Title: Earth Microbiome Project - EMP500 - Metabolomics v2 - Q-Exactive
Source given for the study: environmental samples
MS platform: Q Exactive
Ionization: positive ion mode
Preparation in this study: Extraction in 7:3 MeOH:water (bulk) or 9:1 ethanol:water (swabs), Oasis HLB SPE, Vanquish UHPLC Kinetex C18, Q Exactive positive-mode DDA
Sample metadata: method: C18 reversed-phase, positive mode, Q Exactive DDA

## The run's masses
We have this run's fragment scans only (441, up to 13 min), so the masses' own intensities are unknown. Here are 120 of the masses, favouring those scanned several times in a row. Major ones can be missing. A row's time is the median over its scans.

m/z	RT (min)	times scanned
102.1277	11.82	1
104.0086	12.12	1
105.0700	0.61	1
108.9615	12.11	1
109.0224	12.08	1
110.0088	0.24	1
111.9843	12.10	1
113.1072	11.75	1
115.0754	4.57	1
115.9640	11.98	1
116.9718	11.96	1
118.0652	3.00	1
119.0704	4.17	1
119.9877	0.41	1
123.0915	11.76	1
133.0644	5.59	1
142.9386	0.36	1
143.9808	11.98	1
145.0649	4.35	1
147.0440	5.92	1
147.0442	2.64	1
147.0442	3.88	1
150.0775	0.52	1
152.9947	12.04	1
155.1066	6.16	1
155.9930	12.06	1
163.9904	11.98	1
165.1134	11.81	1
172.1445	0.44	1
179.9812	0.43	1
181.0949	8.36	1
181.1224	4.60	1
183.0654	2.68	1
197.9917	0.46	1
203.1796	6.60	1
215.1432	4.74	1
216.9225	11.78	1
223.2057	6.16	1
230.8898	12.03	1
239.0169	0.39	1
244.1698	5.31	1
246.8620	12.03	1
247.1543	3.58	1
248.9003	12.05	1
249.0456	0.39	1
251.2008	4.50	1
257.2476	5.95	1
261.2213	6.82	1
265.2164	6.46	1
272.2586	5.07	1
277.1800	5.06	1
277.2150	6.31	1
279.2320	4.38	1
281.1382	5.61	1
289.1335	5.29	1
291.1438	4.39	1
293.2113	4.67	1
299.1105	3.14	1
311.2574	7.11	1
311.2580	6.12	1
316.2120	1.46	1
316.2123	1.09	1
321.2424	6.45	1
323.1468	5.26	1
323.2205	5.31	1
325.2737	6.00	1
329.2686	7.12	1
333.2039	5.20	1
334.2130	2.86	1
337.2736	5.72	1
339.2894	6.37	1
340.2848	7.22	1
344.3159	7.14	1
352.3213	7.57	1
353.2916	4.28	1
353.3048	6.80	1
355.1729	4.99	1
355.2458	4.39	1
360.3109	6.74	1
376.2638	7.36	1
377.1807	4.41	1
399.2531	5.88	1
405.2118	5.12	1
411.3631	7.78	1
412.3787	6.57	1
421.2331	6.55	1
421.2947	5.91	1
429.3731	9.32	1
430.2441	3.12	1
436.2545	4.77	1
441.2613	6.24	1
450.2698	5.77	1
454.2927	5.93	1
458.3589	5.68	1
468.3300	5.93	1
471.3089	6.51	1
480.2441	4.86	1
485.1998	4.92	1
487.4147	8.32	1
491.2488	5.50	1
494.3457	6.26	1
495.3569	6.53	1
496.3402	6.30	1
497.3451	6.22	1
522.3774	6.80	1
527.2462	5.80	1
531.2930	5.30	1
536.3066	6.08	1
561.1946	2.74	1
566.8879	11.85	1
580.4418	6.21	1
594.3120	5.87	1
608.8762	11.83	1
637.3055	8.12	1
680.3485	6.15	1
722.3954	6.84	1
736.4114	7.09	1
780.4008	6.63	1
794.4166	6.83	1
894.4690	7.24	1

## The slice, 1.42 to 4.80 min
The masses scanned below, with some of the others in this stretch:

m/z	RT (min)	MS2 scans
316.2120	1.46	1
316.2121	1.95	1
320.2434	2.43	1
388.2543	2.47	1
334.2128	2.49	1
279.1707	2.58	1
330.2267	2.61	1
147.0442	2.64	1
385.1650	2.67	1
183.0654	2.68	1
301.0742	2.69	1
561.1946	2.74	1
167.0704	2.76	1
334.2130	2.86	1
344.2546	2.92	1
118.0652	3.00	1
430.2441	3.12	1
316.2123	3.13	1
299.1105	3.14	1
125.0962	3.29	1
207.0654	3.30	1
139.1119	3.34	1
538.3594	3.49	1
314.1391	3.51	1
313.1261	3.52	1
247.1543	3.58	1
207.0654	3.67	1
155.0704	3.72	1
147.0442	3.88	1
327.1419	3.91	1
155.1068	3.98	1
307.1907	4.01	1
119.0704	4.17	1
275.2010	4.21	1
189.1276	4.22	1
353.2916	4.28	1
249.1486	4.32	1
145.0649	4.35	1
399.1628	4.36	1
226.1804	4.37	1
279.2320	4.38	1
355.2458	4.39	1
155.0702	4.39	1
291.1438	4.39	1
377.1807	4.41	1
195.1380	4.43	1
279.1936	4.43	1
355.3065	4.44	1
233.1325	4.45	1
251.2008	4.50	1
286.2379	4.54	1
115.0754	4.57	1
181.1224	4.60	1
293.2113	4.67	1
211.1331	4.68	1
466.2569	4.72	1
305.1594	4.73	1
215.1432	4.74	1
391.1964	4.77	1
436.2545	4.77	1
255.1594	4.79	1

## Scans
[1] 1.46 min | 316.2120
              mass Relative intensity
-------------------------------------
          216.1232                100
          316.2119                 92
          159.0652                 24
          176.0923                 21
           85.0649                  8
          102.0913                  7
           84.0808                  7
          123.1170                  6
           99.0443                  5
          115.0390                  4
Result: [M+H]+ of C16H29NO5; best candidate, uncertain: COC(=O)CCC(=O)OCCN1C(C)(C)CC(O)CC1(C)C. Confidence 0.66.
Possible structures for C16H29NO5 [M+H]+ (probability):
COC(=O)CCC(=O)OCCN1C(C)(C)CC(O)CC1(C)C 0.66
C=C(CC(=O)OC)OOCCN1C(C)(C)CC(O)CC1(C)C 0.06
COC(=O)CCC(=O)OCCN1C(C)(C)CCC(O)C1(C)C 0.03
not listed 0.25
Annotated peaks:
316.2119 C16H30NO5+ precursor
216.1232 C10H18NO4+
176.0923 C7H14NO4+
159.0652 C7H11O4+
123.1170 C9H15+
115.0390 C5H7O3+
102.0913 C5H12NO+
99.0443 C5H7O2+
85.0649 C5H9O+
84.0808 C5H10N+

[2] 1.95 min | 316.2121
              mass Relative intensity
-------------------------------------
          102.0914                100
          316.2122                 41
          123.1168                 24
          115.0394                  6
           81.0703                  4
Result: Ion C16H30NO5+, likely [M+H]+ of C16H29NO5; structure open. Confidence 0.90. Likely class: Fatty Acyls.
Possible structures for C16H29NO5 [M+H]+ (probability):
COC(=O)CCC(=O)OCCN1C(C)(C)CC(O)CC1(C)C 0.11
CC1(C)CC(OC(=O)CCCC(=O)O)CC(C)(C)N1CCO (in silico) 0.03
COC(=O)CCC(=O)OC1CC(C)(C)N(CCO)C(C)(C)C1 (in silico) 0.03
not listed 0.83
Annotated peaks:
316.2122 C16H30NO5+ precursor
123.1168 C9H15+
115.0394 C5H7O3+
102.0914 C5H12NO+
81.0703 C6H9+

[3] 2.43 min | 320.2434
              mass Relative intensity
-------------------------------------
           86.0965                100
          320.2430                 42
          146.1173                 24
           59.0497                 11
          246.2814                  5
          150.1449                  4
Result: Best ion formula, uncertain: C16H34NO5+. Another ion of the same compound would help confirm this. Confidence 0.54.
Annotated peaks:
320.2430 C16H34NO5+ precursor
146.1173 C7H16NO2+
86.0965 C5H12N+
59.0497 C3H7O+

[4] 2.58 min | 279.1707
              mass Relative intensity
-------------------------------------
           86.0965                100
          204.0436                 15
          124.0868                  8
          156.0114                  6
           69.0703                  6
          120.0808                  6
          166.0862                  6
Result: Ion C15H23N2O3+, likely [M+H]+ of C15H22N2O3; structure open. Confidence 0.99. Likely class: Carboxylic acids and derivatives.
Possible structures for C15H22N2O3 [M+H]+ (probability):
H-Ile-Phe, CCC(C)C(N)C(=O)NC(Cc1ccccc1)C(=O)O 0.16
H-Leu-Phe-OH, CC(C)CC(N)C(=O)NC(Cc1ccccc1)C(=O)O 0.12
not listed 0.72
Annotated peaks:
166.0862 C9H12NO2+
120.0808 C8H10N+
86.0965 C5H12N+
69.0703 C5H9+

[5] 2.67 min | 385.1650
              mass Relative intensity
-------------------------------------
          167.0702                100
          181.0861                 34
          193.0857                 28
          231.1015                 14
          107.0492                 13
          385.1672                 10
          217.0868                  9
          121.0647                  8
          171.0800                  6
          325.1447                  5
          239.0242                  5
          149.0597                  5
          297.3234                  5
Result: Best ion formula, uncertain: C22H25O6+. Confidence 0.60.
Possible structures (probability):
COc1cc(C=CC=CC=Cc2cc(OC)c(O)c(OC)c2)cc(OC)c1O as [M+H]+ 0.28
COCC=Cc1cc(OC)c2c(c1)C(CO)C(c1cc(OC)c(O)c(OC)c1)O2 as [M+H-H2O]+ 0.07
not listed 0.65
Annotated peaks:
385.1672 C22H25O6+ precursor
231.1015 C14H15O3+
217.0868 C13H13O3+
193.0857 C11H13O3+
181.0861 C10H13O3+
171.0800 C12H11O+
167.0702 C9H11O3+
149.0597 C9H9O2+
121.0647 C8H9O+
107.0492 C7H7O+

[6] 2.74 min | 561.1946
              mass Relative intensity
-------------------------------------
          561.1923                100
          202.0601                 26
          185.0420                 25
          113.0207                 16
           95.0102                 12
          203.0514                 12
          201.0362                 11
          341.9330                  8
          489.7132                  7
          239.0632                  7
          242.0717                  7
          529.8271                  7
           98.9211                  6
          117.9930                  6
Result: Ion C26H34NaO12+, likely [M+Na]+ of C26H34O12; structure open. Confidence 0.83.
Possible structures for C26H34O12 [M+Na]+ (probability):
COc1ccc(C(OC2OC(CO)C(O)C(O)C2O)C(CO)Oc2ccc(C=CCO)cc2OC)cc1O 0.22
not listed 0.78
Annotated peaks:
561.1923 C26H34NaO12+ precursor
202.0601 C10H11NaO3+•
201.0362 C6H10NaO6+
185.0420 C6H10NaO5+
113.0207 C3H6NaO3+
95.0102 C3H4NaO2+

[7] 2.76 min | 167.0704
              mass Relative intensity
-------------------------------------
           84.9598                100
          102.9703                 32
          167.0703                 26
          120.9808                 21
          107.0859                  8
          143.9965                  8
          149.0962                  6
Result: Ion C9H11O3+, likely [M+H]+ of C9H10O3; structure open. Much of the strong signal is not assigned to this ion.

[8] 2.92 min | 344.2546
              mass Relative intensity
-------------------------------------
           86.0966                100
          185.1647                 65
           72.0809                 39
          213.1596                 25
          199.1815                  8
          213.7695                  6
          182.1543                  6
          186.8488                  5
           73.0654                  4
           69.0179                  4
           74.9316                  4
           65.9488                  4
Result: Ion C17H34N3O4+, likely [M+H]+ of C17H33N3O4; structure open. Confidence 0.97. Likely class: Polypeptides.
Possible structures for C17H33N3O4 [M+H]+ (probability):
Val-Ile-Ile, CCC(C)C(NC(=O)C(NC(=O)C(N)C(C)C)C(C)CC)C(=O)O 0.06
Val-Ile-Leu, CCC(C)C(NC(=O)C(N)C(C)C)C(=O)NC(CC(C)C)C(=O)O 0.04
Val-Leu-Ile, CCC(C)C(NC(=O)C(CC(C)C)NC(=O)C(N)C(C)C)C(=O)O 0.03
not listed 0.87
Annotated peaks:
213.1596 C11H21N2O2+
199.1815 C11H23N2O+
185.1647 C10H21N2O+
182.1543 C11H20NO+
86.0966 C5H12N+
73.0654 C4H9O+
72.0809 C4H10N+

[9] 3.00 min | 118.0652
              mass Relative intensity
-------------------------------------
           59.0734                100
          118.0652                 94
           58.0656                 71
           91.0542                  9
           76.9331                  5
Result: Ion formula C8H8N+; adduct and structure open.

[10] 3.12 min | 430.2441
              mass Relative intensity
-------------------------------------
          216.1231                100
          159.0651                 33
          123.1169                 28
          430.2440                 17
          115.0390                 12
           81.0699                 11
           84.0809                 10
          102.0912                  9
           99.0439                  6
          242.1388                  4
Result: Likely COC(=O)CCC(=O)OCCN1C(C)(C)CC(OC(=O)CCC(=O)OC)CC1(C)C (C21H35NO8, [M+H]+). Confidence 0.77. Likely class: Carboxylic acids and derivatives.
Possible structures for C21H35NO8 [M+H]+ (probability):
COC(=O)CCC(=O)OCCN1C(C)(C)CC(OC(=O)CCC(=O)OC)CC1(C)C 0.77
not listed 0.23
Annotated peaks:
430.2440 C21H36NO8+ precursor
242.1388 C12H20NO4+
216.1231 C10H18NO4+
159.0651 C7H11O4+
123.1169 C9H15+
115.0390 C5H7O3+
102.0912 C5H12NO+
99.0439 C5H7O2+
84.0809 C5H10N+ tetrahydropyridinium (piperidine type)
81.0699 C6H9+

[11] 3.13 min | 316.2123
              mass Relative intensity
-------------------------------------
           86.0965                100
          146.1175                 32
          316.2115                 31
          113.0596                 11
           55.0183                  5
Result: Ion C16H30NO5+, likely [M+H]+ of C16H29NO5; structure open. This scan alone may not settle the call. Confidence 0.83.
Possible structures for C16H29NO5 [M+H]+ (probability):
CC(C)CC(NC(=O)CCCCCCCCC(=O)O)C(=O)O (in silico) 0.08
CCC(C)C(NC(=O)CCCCCCCCC(=O)O)C(=O)O (in silico) 0.04
not listed 0.88
Annotated peaks:
316.2115 C16H30NO5+ precursor
146.1175 C7H16NO2+
113.0596 C6H9O2+
86.0965 C5H12N+
55.0183 C3H3O+

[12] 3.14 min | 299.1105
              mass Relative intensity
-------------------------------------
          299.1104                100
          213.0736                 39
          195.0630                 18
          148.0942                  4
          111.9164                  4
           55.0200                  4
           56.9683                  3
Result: Best ion formula, uncertain: C12H20NaO7+. Confidence 0.88.
Possible structures for C12H20O7 [M+Na]+ (probability):
3R-[3R-(3R-Hydroxybutyryloxy)-butyryloxy)buteric acid, CC(O)CC(=O)OC(C)CC(=O)OC(C)CC(=O)O 0.05
C=C(C)C(=O)OCCCOC1OC(CO)C(O)C1O 0.04
not listed 0.91
Annotated peaks:
299.1104 C12H20NaO7+ precursor
213.0736 C8H14NaO5+ (loss of C4H6O2)
195.0630 C8H12NaO4+

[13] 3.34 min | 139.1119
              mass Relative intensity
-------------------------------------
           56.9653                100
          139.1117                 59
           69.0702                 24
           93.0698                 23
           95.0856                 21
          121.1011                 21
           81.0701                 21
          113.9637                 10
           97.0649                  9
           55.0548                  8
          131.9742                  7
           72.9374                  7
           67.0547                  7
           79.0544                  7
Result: Ion formula C9H15O+; adduct and structure open. Confidence 1.00.
Possible structures (probability):
Trans,cis-2,6-Nonadienal, CCC=CCCC=CC=O as [M+H]+ 0.10
4-Hydroxynonenal, CCCCCC(O)C=CC=O as [M+H-H2O]+ 0.05
2-prop-2-enylcyclohexan-1-one, C=CCC1CCCCC1=O as [M+H]+ 0.03
not listed 0.82
Annotated peaks:
139.1117 C9H15O+ precursor
121.1011 C9H13+ (loss of H2O)
97.0649 C6H9O+ (loss of C3H6)
95.0856 C7H11+ (loss of C2H4O)
93.0698 C7H9+ (loss of C2H6O)
81.0701 C6H9+ (loss of C3H6O)
79.0544 C6H7+ (loss of C3H8O)
69.0702 C5H9+ (loss of C4H6O)
67.0547 C5H7+ (loss of C4H8O)
55.0548 C4H7+ (loss of C5H8O)

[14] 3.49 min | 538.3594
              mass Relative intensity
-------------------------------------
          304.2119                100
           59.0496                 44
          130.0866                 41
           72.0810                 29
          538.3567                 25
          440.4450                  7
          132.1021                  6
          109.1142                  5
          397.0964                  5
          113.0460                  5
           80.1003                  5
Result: Ranked ion formulas (unconfirmed): C26H52NO10+, score 0.74. If C26H52NO10+: assigned product ions: 304.2119 C15H30NO5+, 59.0496 C3H7O+. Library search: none.

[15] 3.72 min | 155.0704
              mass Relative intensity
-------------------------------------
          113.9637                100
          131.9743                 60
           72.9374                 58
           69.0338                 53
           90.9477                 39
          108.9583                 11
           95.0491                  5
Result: Ion formula C8H11O3+; adduct and structure open. This scan alone may not settle the call. Much of the strong signal is not assigned to this ion.

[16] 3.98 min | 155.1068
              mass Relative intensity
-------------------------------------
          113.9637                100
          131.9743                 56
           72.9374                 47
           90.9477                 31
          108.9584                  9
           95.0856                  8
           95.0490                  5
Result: Ion C9H15O2+, likely [M+H]+ of C9H14O2; structure open. Much of the strong signal is not assigned to this ion.

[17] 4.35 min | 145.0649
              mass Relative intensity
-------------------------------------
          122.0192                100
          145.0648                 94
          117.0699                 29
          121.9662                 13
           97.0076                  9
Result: Ion formula C10H9O+; adduct and structure open. This scan alone may not settle the call.

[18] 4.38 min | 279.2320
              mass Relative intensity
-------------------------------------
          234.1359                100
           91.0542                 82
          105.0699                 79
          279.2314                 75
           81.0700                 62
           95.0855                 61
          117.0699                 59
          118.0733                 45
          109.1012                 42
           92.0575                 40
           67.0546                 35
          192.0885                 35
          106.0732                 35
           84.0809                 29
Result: Fragments with one fitting formula: 109.1012 C8H13+, 105.0699 C8H9+, 95.0855 C7H11+, 91.0542 C7H7+, 81.0700 C6H9+, 67.0546 C5H7+. No formula scored well. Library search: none.

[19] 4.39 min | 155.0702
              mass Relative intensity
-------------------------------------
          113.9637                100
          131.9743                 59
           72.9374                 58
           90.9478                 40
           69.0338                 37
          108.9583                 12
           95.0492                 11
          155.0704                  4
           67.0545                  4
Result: Ion formula C8H11O3+; adduct and structure open. This scan alone may not settle the call. Much of the strong signal is not assigned to this ion.

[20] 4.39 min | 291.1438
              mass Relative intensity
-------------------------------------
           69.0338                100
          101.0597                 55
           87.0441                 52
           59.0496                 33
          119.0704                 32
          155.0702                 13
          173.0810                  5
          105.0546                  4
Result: [M+H]+ of C13H22O7; best candidate, uncertain: COC(=O)CC(C)OC(=O)CC(C)OC(=O)CC(C)O. Confidence 0.54. Likely class: Carboxylic acids and derivatives.
Possible structures for C13H22O7 [M+H]+ (probability):
COC(=O)CC(C)OC(=O)CC(C)OC(=O)CC(C)O 0.54
3-[3-(4-hydroxybutanoyloxy)pentanoyloxy]butanoic acid, CCC(CC(=O)OC(C)CC(=O)O)OC(=O)CCCO 0.04
not listed 0.42
Annotated peaks:
173.0810 C8H13O4+
155.0702 C8H11O3+
119.0704 C5H11O3+
105.0546 C4H9O3+
101.0597 C5H9O2+
87.0441 C4H7O2+
69.0338 C4H5O+
59.0496 C3H7O+

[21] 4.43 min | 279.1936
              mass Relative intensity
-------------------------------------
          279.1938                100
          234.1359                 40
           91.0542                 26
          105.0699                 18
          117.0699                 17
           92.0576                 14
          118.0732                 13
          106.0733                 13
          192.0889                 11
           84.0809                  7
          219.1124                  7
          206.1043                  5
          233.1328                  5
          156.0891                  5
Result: Ion formula C20H24N+; adduct and structure open. The selected precursor is its M+1 isotope peak.

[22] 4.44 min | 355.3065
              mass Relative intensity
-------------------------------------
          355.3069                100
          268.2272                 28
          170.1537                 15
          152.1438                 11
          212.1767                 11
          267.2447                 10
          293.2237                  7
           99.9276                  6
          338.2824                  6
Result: Ranked ion formulas (unconfirmed): C19H39N4O2+, score 0.84. If right, neutral C19H38N4O2, [M+H]+. If C19H39N4O2+: peaks explained: 268.2272 C16H30NO2+, 212.1767 C11H22N3O+, 170.1537 C10H20NO+, 152.1438 C10H18N+. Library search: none.

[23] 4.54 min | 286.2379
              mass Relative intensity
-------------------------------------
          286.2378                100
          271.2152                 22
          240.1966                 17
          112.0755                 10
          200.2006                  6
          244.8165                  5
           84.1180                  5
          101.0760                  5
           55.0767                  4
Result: Best ion formula, uncertain: C16H32NO3+. Confidence 0.75.
Annotated peaks:
286.2378 C16H32NO3+ precursor
240.1966 C14H26NO2+ (loss of C2H6O)
200.2006 C12H26NO+ (loss of C4H6O2)
112.0755 C6H10NO+

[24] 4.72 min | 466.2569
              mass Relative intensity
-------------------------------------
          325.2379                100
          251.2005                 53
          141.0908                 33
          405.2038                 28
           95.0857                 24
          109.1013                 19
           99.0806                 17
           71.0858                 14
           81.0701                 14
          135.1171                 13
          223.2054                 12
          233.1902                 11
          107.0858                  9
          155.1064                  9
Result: Ion formula C21H41NO8P+; adduct and structure open. Confidence 0.98. Likely class: Glycerophospholipids.
Annotated peaks:
405.2038 C19H34O7P+ (loss of C2H7NO)
325.2379 C19H33O4+
251.2005 C16H27O2+
233.1902 C16H25O+
223.2054 C15H27O+
155.1064 C9H15O2+
141.0908 C8H13O2+
135.1171 C10H15+
109.1013 C8H13+
107.0858 C8H11+
99.0806 C6H11O+
95.0857 C7H11+
81.0701 C6H9+
71.0858 C5H11+

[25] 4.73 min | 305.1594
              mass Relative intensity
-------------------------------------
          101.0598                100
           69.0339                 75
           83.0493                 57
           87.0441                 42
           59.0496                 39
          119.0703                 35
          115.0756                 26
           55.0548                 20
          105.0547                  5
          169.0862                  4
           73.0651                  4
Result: Ion C14H25O7+, likely [M+H]+ of C14H24O7; structure open. Confidence 0.82.
Annotated peaks:
169.0862 C9H13O3+
119.0703 C5H11O3+
115.0756 C6H11O2+
105.0547 C4H9O3+
101.0598 C5H9O2+
87.0441 C4H7O2+
83.0493 C5H7O+
73.0651 C4H9O+
69.0339 C4H5O+
59.0496 C3H7O+
55.0548 C4H7+

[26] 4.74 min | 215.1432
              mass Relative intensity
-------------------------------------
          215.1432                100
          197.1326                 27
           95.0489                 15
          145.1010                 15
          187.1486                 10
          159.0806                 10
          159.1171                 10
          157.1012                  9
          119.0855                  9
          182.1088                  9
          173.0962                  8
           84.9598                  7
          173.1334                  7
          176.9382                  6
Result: Ion formula C15H19O+; adduct and structure open. Confidence 1.00. Likely class: Prenol lipids.
Annotated peaks:
215.1432 C15H19O+ precursor
197.1326 C15H17+ (loss of H2O)
187.1486 C14H19+ (loss of CO)
182.1088 C14H14+•
173.1334 C13H17+ (loss of C2H2O)
173.0962 C12H13O+ (loss of C3H6)
159.1171 C12H15+ (loss of C3H4O)
159.0806 C11H11O+ (loss of C4H8)
157.1012 C12H13+ (loss of C3H6O)
145.1010 C11H13+ (loss of C4H6O)
119.0855 C9H11+ (loss of C6H8O)
95.0489 C6H7O+

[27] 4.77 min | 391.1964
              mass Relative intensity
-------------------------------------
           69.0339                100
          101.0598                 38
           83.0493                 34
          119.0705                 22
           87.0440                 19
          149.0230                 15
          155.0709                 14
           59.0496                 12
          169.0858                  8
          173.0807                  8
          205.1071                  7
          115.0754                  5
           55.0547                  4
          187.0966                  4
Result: Ion formula C18H31O9+; adduct and structure open. Confidence 0.97. Likely class: Carboxylic acids and derivatives.
Annotated peaks:
205.1071 C9H17O5+
187.0966 C9H15O4+
173.0807 C8H13O4+
169.0858 C9H13O3+
155.0709 C8H11O3+
149.0230 C8H5O3+
119.0705 C5H11O3+
115.0754 C6H11O2+
101.0598 C5H9O2+
87.0440 C4H7O2+
83.0493 C5H7O+
69.0339 C4H5O+
59.0496 C3H7O+
55.0547 C4H7+

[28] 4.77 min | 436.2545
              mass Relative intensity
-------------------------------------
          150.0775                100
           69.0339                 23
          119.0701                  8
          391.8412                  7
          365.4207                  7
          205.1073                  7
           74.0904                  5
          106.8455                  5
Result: Fragments with one fitting formula: 150.0775 C6H8N5+, 119.0701 C5H11O3+, 69.0339 C4H5O+. No formula scored well. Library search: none.

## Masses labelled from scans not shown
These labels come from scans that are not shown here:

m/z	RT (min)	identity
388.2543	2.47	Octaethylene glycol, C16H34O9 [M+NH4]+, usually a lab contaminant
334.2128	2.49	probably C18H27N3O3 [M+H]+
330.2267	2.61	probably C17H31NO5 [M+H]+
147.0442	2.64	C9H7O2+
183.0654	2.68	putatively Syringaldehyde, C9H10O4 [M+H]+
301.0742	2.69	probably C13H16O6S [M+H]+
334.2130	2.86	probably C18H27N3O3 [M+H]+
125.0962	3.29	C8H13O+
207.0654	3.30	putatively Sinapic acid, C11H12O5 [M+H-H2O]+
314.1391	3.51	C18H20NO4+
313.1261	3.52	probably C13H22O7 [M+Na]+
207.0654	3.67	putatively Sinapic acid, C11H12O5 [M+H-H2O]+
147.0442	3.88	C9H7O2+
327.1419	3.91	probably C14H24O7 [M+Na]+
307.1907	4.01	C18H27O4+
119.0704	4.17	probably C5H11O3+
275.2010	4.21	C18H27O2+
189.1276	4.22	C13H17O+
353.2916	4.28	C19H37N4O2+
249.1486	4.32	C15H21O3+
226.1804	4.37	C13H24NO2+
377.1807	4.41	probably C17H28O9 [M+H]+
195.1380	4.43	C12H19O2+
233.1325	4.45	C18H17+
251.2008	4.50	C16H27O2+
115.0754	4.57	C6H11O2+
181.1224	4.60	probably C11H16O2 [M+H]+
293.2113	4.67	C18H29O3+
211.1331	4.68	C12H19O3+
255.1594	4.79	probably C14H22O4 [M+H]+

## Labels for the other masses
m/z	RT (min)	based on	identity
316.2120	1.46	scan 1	tentatively COC(=O)CCC(=O)OCCN1C(C)(C)CC(O)CC1(C)C, C16H29NO5 [M+H]+, usually a lab contaminant
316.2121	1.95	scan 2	probably C16H29NO5 [M+H]+
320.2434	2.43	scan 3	tentatively C16H34NO5+
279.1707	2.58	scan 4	probably C15H22N2O3 [M+H]+
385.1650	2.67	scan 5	tentatively C22H25O6+
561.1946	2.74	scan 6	probably C26H34O12 [M+Na]+
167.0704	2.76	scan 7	probably C9H10O3 [M+H]+ (the spectrum may be mixed)
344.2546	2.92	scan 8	probably C17H33N3O4 [M+H]+
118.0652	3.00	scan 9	probably C8H8N+
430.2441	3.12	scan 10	likely COC(=O)CCC(=O)OCCN1C(C)(C)CC(OC(=O)CCC(=O)OC)CC1(C)C, C21H35NO8 [M+H]+, usually a lab contaminant
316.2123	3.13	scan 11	probably C16H29NO5 [M+H]+
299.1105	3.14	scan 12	tentatively C12H20NaO7+
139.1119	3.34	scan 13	C9H15O+
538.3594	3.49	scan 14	unknown
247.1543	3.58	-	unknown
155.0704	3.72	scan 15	probably C8H11O3+ (the spectrum may be mixed)
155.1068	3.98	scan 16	probably C9H14O2 [M+H]+ (the spectrum may be mixed)
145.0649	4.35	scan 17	probably C10H9O+
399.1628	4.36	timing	probably [M+Na]+ of the molecule that gives 377.1807 (C17H28O9)
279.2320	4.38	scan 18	unknown
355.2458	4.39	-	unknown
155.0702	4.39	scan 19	probably C8H11O3+ (the spectrum may be mixed)
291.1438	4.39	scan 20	tentatively COC(=O)CC(C)OC(=O)CC(C)OC(=O)CC(C)O, C13H22O7 [M+H]+
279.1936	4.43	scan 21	perhaps an isotope peak of C20H24N+
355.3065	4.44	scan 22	unknown
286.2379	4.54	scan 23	tentatively C16H32NO3+
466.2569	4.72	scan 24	C21H41NO8P+
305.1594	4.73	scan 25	probably C14H24O7 [M+H]+
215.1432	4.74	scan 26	C15H19O+
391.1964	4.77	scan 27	C18H31O9+
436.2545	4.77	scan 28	unknown

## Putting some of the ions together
- At 4.41 min, 2 masses probably come from one molecule, C17H28O9: 377.1807 [M+H]+ and 399.1628 [M+Na]+.